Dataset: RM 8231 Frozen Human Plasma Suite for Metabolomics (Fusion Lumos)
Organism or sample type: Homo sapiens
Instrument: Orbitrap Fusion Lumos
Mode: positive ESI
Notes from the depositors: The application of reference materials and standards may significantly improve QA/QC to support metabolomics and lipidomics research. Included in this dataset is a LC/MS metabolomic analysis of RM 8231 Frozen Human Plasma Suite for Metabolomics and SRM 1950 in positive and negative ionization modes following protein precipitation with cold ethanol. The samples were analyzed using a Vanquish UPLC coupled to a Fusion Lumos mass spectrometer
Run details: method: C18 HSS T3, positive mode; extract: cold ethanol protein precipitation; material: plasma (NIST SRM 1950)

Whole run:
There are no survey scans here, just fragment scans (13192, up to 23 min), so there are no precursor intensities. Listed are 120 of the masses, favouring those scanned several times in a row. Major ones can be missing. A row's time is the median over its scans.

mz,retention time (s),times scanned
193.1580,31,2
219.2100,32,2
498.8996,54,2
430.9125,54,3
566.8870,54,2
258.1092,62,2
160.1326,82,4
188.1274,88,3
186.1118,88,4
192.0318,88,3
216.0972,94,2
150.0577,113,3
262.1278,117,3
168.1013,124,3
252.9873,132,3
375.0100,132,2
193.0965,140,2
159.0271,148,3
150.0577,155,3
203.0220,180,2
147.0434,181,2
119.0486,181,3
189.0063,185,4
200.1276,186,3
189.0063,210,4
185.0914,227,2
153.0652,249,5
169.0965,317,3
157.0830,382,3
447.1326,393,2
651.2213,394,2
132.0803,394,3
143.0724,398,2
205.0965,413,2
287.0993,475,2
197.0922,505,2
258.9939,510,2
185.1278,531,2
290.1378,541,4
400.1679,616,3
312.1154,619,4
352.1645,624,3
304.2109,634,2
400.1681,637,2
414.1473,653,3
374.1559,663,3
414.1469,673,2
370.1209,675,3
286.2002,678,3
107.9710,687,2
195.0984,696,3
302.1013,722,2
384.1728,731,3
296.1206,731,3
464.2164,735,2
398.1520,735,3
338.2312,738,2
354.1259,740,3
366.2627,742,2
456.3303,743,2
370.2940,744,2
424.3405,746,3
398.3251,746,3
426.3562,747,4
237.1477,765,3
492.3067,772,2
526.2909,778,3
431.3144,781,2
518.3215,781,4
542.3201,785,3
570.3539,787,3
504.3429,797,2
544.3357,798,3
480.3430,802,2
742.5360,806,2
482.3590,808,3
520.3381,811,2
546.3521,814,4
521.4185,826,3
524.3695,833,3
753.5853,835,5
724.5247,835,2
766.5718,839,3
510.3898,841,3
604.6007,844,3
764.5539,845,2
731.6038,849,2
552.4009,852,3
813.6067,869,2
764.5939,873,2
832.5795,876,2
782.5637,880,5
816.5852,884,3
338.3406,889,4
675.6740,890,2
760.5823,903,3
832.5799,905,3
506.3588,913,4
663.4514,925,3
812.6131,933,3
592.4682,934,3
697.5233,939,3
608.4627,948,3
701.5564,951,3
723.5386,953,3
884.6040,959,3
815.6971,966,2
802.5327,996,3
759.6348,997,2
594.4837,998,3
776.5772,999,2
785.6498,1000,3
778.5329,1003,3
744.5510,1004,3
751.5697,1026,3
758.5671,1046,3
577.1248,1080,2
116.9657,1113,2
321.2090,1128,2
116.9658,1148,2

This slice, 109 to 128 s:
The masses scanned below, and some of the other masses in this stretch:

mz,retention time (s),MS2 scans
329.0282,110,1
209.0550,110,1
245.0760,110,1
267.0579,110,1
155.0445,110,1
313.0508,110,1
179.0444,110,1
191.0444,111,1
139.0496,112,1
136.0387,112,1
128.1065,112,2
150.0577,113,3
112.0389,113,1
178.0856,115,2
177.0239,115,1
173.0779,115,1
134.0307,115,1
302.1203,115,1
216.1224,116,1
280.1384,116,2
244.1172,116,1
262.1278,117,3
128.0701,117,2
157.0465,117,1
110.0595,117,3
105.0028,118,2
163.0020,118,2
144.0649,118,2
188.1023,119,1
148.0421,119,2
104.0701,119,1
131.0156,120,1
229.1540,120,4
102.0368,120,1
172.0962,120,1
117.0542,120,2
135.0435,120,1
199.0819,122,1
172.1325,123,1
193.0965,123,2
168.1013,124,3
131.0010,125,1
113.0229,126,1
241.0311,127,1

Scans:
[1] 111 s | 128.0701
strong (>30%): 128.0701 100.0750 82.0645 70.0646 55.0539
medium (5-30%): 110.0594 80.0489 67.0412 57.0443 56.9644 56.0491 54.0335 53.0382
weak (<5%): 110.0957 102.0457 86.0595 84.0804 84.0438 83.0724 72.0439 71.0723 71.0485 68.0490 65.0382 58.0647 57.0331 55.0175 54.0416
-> Ion formula C6H10NO2+; adduct and structure open. Confidence 0.99.
Assigned peaks: m/z 53.0382 C4H5+ (loss of C2H5NO2) | m/z 54.0335 C3H4N+ (loss of C3H6O2) | m/z 55.0175 C3H3O+ (loss of C3H7NO) | m/z 55.0539 C4H7+ (loss of C2H3NO2) | m/z 56.0491 C3H6N+ (loss of C3H4O2) | m/z 68.0490 C4H6N+ (loss of C2H4O2) | m/z 70.0646 C4H8N+ (loss of C2H2O2) | m/z 80.0489 C5H6N+ (loss of CH4O2) | m/z 82.0645 C5H8N+ (loss of CH2O2) | m/z 100.0750 C5H10NO+ (loss of CO) | m/z 110.0594 C6H8NO+ (loss of H2O) | m/z 128.0701 C6H10NO2+ precursor

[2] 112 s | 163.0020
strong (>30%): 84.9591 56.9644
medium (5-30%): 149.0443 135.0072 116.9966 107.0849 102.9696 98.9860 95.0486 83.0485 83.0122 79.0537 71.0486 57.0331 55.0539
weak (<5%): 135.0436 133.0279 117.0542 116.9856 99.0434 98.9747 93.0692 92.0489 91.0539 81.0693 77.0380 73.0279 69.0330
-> Reads as calcium adduct ion (CaC2H7N2O4+). Confidence 0.62.

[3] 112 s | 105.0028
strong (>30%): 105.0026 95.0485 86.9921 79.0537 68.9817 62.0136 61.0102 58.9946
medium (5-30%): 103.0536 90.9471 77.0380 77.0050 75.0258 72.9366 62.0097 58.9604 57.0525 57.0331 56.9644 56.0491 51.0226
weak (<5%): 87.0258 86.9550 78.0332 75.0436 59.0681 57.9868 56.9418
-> Neutral losses: H2O to 86.9921, 2 H2O to 68.9817. Formula: undetermined. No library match.

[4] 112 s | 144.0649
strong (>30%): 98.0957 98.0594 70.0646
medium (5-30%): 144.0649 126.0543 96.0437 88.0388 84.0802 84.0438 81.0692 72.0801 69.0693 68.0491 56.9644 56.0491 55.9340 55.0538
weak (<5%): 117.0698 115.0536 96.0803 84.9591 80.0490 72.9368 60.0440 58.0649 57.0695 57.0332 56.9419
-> Ion formula C6H10NO3+; adduct and structure open. Confidence 0.95.
Assigned peaks: m/z 55.0538 C4H7+ (loss of C2H3NO3) | m/z 56.0491 C3H6N+ (loss of C3H4O3) | m/z 57.0332 C3H5O+ (loss of C3H5NO2) | m/z 57.0695 C4H9+ (loss of C2HNO3) | m/z 58.0649 C3H8N+ (loss of C3H2O3) | m/z 60.0440 C2H6NO+ (loss of C4H4O2) | m/z 68.0491 C4H6N+ (loss of C2H4O3) | m/z 69.0693 C5H9+ (loss of CHNO3) | m/z 70.0646 C4H8N+ (loss of C2H2O3) | m/z 72.0801 C4H10N+ (loss of C2O3) | m/z 80.0490 C5H6N+ (loss of CH2O2 + H2O) | m/z 84.0438 C4H6NO+ (loss of C2H4O2) | m/z 88.0388 C3H6NO2+ (loss of C3H4O) | m/z 96.0437 C5H6NO+ (loss of CH4O2) | m/z 98.0594 C5H8NO+ (loss of CH2O2) | m/z 126.0543 C6H8NO2+ (loss of H2O) | m/z 144.0649 C6H10NO3+ precursor

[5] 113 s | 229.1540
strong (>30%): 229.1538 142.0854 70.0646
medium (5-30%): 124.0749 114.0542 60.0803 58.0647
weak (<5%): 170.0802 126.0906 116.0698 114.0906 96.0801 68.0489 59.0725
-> Likely Tmap, CC(C(=O)N1CCCC1C(=O)[O-])[N+](C)(C)C (C11H21N2O3, [M]+). Confidence 0.70. Class: Carboxylic acids and derivatives.
Ranked candidates for C11H20N2O3 [M]+: Tmap, CC(C(=O)N1CCCC1C(=O)[O-])[N+](C)(C)C 70% | none of these 30%
Assigned peaks: m/z 58.0647 C3H8N+ (loss of C8H13NO3) | m/z 60.0803 C3H10N+ protonated trimethylamine | m/z 70.0646 C4H8N+ pyrrolinium (proline/pyrrolidine immonium) | m/z 114.0542 C5H8NO2+ (loss of C6H13NO) | m/z 114.0906 C6H12NO+ (loss of C5H9NO2) | m/z 124.0749 C7H10NO+ (loss of C4H11NO2) | m/z 142.0854 C7H12NO2+ (loss of C4H9NO) | m/z 170.0802 C8H12NO3+ (loss of C3H9N) | m/z 229.1538 C11H21N2O3+ precursor

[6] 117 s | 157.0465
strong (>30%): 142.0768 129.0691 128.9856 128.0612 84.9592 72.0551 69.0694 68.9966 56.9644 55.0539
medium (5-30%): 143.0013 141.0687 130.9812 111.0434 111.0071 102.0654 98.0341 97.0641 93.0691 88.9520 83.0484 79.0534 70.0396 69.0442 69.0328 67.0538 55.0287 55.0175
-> C7H9O4+; most likely C7H8O4 as [M+H]+. No structure assigned. Some main peaks are unassigned, so the spectrum may be mixed.

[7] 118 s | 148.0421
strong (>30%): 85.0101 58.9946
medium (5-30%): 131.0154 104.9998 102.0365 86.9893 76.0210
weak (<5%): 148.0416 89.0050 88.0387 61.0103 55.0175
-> Ion formula C5H10NO2S+; adduct and structure open. Confidence 1.00. Class: Carboxylic acids and derivatives.
Assigned peaks: m/z 58.9946 C2H3S+ (loss of C3H7NO2) | m/z 76.0210 C2H6NS+ (loss of C3H4O2) | m/z 85.0101 C4H5S+ (loss of CH5NO2) | m/z 86.9893 C3H3OS+ (loss of C2H7NO) | m/z 102.0365 C4H8NS+ (loss of CH2O2) | m/z 104.9998 C3H5O2S+ (loss of C2H5N) | m/z 131.0154 C5H7O2S+ (loss of NH3) | m/z 148.0416 C5H10NO2S+ precursor

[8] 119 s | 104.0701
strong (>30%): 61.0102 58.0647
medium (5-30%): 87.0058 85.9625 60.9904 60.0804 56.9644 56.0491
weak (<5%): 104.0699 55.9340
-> C4H10NO2+; most likely C4H9NO2 as [M+H]+. No structure assigned. Confidence 0.99.
Ranked candidates for C4H9NO2 [M+H]+: 2-aminobutyric acid, CCC(N)C(=O)O 10% | N-Ethylglycine, CCNCC(=O)O 3% | Dimethylglycine, CN(C)CC(=O)O 3% | none of these 84%
Assigned peaks: m/z 56.0491 C3H6N+ (loss of CH4O2) | m/z 58.0647 C3H8N+ (loss of CH2O2) | m/z 60.0804 C3H10N+ (loss of CO2) | m/z 104.0699 C4H10NO2+ precursor

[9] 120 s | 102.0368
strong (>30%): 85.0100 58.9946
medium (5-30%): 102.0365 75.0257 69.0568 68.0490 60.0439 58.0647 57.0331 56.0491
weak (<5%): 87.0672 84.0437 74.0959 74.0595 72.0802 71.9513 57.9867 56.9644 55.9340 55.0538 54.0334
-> Ion formula C4H8NS+; adduct and structure open. Possibly formed in the source. Confidence 1.00.
Assigned peaks: m/z 55.0538 C4H7+ (loss of HNS) | m/z 56.0491 C3H6N+ (loss of CH2S) | m/z 58.0647 C3H8N+ (loss of CS) | m/z 58.9946 C2H3S+ (loss of C2H5N) | m/z 68.0490 C4H6N+ (loss of H2S) | m/z 75.0257 C3H7S+ (loss of HCN) | m/z 85.0100 C4H5S+ (loss of NH3) | m/z 102.0365 C4H8NS+ precursor

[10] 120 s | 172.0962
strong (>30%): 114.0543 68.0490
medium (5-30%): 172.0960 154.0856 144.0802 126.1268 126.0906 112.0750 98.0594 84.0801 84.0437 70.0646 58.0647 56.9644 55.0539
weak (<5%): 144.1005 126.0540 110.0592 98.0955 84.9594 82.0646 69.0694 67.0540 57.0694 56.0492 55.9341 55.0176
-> Ion formula C8H14NO3+; adduct and structure open. Confidence 1.00.
Assigned peaks: m/z 55.0539 C4H7+ (loss of C4H7NO3) | m/z 57.0694 C4H9+ (loss of C4H5NO3) | m/z 58.0647 C3H8N+ (loss of C5H6O3) | m/z 67.0540 C5H7+ (loss of C3H7NO3) | m/z 68.0490 C4H6N+ (loss of C4H8O3) | m/z 70.0646 C4H8N+ (loss of C4H6O3) | m/z 82.0646 C5H8N+ (loss of C3H6O3) | m/z 84.0437 C4H6NO+ (loss of C4H8O2) | m/z 84.0801 C5H10N+ (loss of C3H4O3) | m/z 98.0594 C5H8NO+ (loss of C3H6O2) | m/z 98.0955 C6H12N+ (loss of C2H2O3) | m/z 112.0750 C6H10NO+ (loss of C2H4O2) | m/z 114.0543 C5H8NO2+ (loss of C3H6O) | m/z 126.0906 C7H12NO+ (loss of CH2O2) | m/z 144.1005 C7H14NO2+ (loss of CO) | m/z 154.0856 C8H12NO2+ (loss of H2O) | m/z 172.0960 C8H14NO3+ precursor

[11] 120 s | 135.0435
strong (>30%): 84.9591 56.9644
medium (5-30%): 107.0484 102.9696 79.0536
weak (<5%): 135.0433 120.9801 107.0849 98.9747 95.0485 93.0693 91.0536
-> Reads as calcium adduct ion (CaC2H11N2O2+). Confidence 0.84.

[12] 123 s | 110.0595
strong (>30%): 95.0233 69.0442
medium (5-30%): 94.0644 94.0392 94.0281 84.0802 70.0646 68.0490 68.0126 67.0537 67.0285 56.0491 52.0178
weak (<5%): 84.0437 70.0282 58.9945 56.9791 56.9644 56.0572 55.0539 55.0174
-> Ion formula C6H8NO+; adduct and structure open. This scan alone may not settle the call. Some main peaks are unassigned, so the spectrum may be mixed.

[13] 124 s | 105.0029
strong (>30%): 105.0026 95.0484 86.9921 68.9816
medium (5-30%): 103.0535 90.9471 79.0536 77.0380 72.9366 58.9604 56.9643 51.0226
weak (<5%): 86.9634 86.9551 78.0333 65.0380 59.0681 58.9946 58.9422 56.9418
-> Neutral losses: H2O to 86.9921, 2 H2O to 68.9816. Formula: undetermined. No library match.

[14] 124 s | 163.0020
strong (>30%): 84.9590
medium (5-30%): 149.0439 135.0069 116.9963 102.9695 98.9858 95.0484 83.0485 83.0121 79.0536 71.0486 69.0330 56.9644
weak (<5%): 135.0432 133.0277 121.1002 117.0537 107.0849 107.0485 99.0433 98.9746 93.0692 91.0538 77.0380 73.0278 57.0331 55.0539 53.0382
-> Reads as calcium adduct ion (CaC2H7N2O4+). Confidence 0.62.

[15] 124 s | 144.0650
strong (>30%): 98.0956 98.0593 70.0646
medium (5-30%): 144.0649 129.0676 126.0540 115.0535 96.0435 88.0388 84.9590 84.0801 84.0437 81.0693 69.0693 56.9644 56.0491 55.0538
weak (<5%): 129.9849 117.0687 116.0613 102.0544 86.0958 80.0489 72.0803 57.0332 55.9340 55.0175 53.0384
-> Ion formula C6H10NO3+; adduct and structure open. Confidence 0.95.
Assigned peaks: m/z 53.0384 C4H5+ (loss of C2H5NO3) | m/z 55.0175 C3H3O+ (loss of C3H7NO2) | m/z 55.0538 C4H7+ (loss of C2H3NO3) | m/z 56.0491 C3H6N+ (loss of C3H4O3) | m/z 57.0332 C3H5O+ (loss of C3H5NO2) | m/z 69.0693 C5H9+ (loss of CHNO3) | m/z 70.0646 C4H8N+ (loss of C2H2O3) | m/z 72.0803 C4H10N+ (loss of C2O3) | m/z 80.0489 C5H6N+ (loss of CH2O2 + H2O) | m/z 84.0437 C4H6NO+ (loss of C2H4O2) | m/z 88.0388 C3H6NO2+ (loss of C3H4O) | m/z 96.0435 C5H6NO+ (loss of CH4O2) | m/z 98.0593 C5H8NO+ (loss of CH2O2) | m/z 102.0544 C4H8NO2+ (loss of C2H2O) | m/z 126.0540 C6H8NO2+ (loss of H2O) | m/z 144.0649 C6H10NO3+ precursor

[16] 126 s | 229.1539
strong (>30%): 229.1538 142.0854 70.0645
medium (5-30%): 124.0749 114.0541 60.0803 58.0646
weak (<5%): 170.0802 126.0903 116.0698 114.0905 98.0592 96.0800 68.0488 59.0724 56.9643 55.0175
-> [M]+ of C11H21N2O3; best candidate, uncertain: Tmap, CC(C(=O)N1CCCC1C(=O)[O-])[N+](C)(C)C. Confidence 0.70. Class: Carboxylic acids and derivatives.
Ranked candidates for C11H20N2O3 [M]+: Tmap, CC(C(=O)N1CCCC1C(=O)[O-])[N+](C)(C)C 70% | none of these 30%
Assigned peaks: m/z 58.0646 C3H8N+ (loss of C8H13NO3) | m/z 60.0803 C3H10N+ (loss of C8H11NO3) | m/z 70.0645 C4H8N+ (loss of C7H13NO3) | m/z 114.0541 C5H8NO2+ (loss of C6H13NO) | m/z 114.0905 C6H12NO+ (loss of C5H9NO2) | m/z 124.0749 C7H10NO+ (loss of C4H11NO2) | m/z 142.0854 C7H12NO2+ (loss of C4H9NO) | m/z 170.0802 C8H12NO3+ (loss of C3H9N) | m/z 229.1538 C11H21N2O3+ precursor

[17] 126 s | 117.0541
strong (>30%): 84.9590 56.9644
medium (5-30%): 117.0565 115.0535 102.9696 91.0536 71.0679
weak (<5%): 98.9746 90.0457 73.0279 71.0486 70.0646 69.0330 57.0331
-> Tentative composition C5H9O3+. The call may need more than this one scan. Some main peaks are unassigned, so the spectrum may be mixed.

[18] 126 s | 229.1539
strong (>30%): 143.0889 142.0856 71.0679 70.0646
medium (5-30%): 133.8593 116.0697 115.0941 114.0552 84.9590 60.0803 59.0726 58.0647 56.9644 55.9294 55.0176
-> Ion formula C11H21N2O3+; adduct and structure open. Confidence 0.95.
Assigned peaks: m/z 55.0176 C3H3O+ (loss of C8H18N2O2) | m/z 58.0647 C3H8N+ (loss of C8H13NO3) | m/z 60.0803 C3H10N+ (loss of C8H11NO3) | m/z 70.0646 C4H8N+ (loss of C7H13NO3) | m/z 116.0697 C5H10NO2+ (loss of C6H11NO) | m/z 142.0856 C7H12NO2+ (loss of C4H9NO)

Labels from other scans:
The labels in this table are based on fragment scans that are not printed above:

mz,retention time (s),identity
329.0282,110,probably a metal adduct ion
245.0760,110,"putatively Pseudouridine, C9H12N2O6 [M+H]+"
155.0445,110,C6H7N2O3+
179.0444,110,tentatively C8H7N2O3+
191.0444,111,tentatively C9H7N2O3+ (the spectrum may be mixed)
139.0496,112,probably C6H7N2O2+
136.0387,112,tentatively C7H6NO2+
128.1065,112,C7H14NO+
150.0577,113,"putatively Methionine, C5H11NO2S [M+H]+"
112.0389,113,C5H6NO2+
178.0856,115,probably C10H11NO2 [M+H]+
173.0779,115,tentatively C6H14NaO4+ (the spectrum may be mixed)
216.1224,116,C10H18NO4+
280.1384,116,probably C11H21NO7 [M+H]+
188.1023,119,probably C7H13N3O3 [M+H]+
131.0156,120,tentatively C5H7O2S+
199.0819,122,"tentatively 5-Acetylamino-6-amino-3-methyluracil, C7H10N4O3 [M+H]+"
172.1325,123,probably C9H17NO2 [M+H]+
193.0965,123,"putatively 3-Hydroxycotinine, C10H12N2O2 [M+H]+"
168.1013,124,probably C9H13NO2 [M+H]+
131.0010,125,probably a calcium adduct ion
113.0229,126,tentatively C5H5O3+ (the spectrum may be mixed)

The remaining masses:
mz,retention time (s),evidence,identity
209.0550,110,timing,probably [M+H-2H2O]+ of the molecule that gives 245.0760 (putatively Pseudouridine)
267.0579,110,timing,probably [M+Na]+ of the molecule that gives 245.0760 (putatively Pseudouridine)
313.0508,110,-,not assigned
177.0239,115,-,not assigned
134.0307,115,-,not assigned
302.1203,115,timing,probably [M+Na]+ of the molecule that gives 280.1384 (C11H21NO7)
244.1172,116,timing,probably [M+H-2H2O]+ of the molecule that gives 280.1384 (C11H21NO7)
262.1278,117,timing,probably [M+H-H2O]+ of the molecule that gives 280.1384 (C11H21NO7)
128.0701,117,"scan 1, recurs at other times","C6H10NO2+ (perhaps background, or a peak's tail)"
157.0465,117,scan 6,probably C7H8O4 [M+H]+ (the spectrum may be mixed)
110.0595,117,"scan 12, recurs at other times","probably C6H8NO+ (the spectrum may be mixed) (perhaps background, or a peak's tail)"
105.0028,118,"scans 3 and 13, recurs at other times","not assigned (perhaps background, or a peak's tail)"
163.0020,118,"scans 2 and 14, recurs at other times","probably a calcium adduct ion (perhaps background, or a peak's tail)"
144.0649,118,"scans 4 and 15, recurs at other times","C6H10NO3+ (perhaps background, or a peak's tail)"
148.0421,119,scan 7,C5H10NO2S+
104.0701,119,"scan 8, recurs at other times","probably C4H9NO2 [M+H]+ (perhaps background, or a peak's tail)"
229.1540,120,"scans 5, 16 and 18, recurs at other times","likely Tmap, C11H21N2O3 [M]+ (perhaps background, or a peak's tail)"
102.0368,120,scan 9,C4H8NS+
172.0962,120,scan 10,C8H14NO3+
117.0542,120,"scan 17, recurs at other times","tentatively C5H9O3+ (the spectrum may be mixed) (perhaps background, or a peak's tail)"
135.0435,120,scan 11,probably a calcium adduct ion
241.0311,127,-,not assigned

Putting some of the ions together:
- At 110 s, 3 masses probably come from one molecule, putatively Pseudouridine (C9H12N2O6): 245.0760 [M+H]+, 267.0579 [M+Na]+ and 209.0550 [M+H-2H2O]+.
- At 116 s, 4 masses probably come from one molecule, C11H21NO7: 280.1384 [M+H]+, 302.1203 [M+Na]+, 262.1278 [M+H-H2O]+ and 244.1172 [M+H-2H2O]+.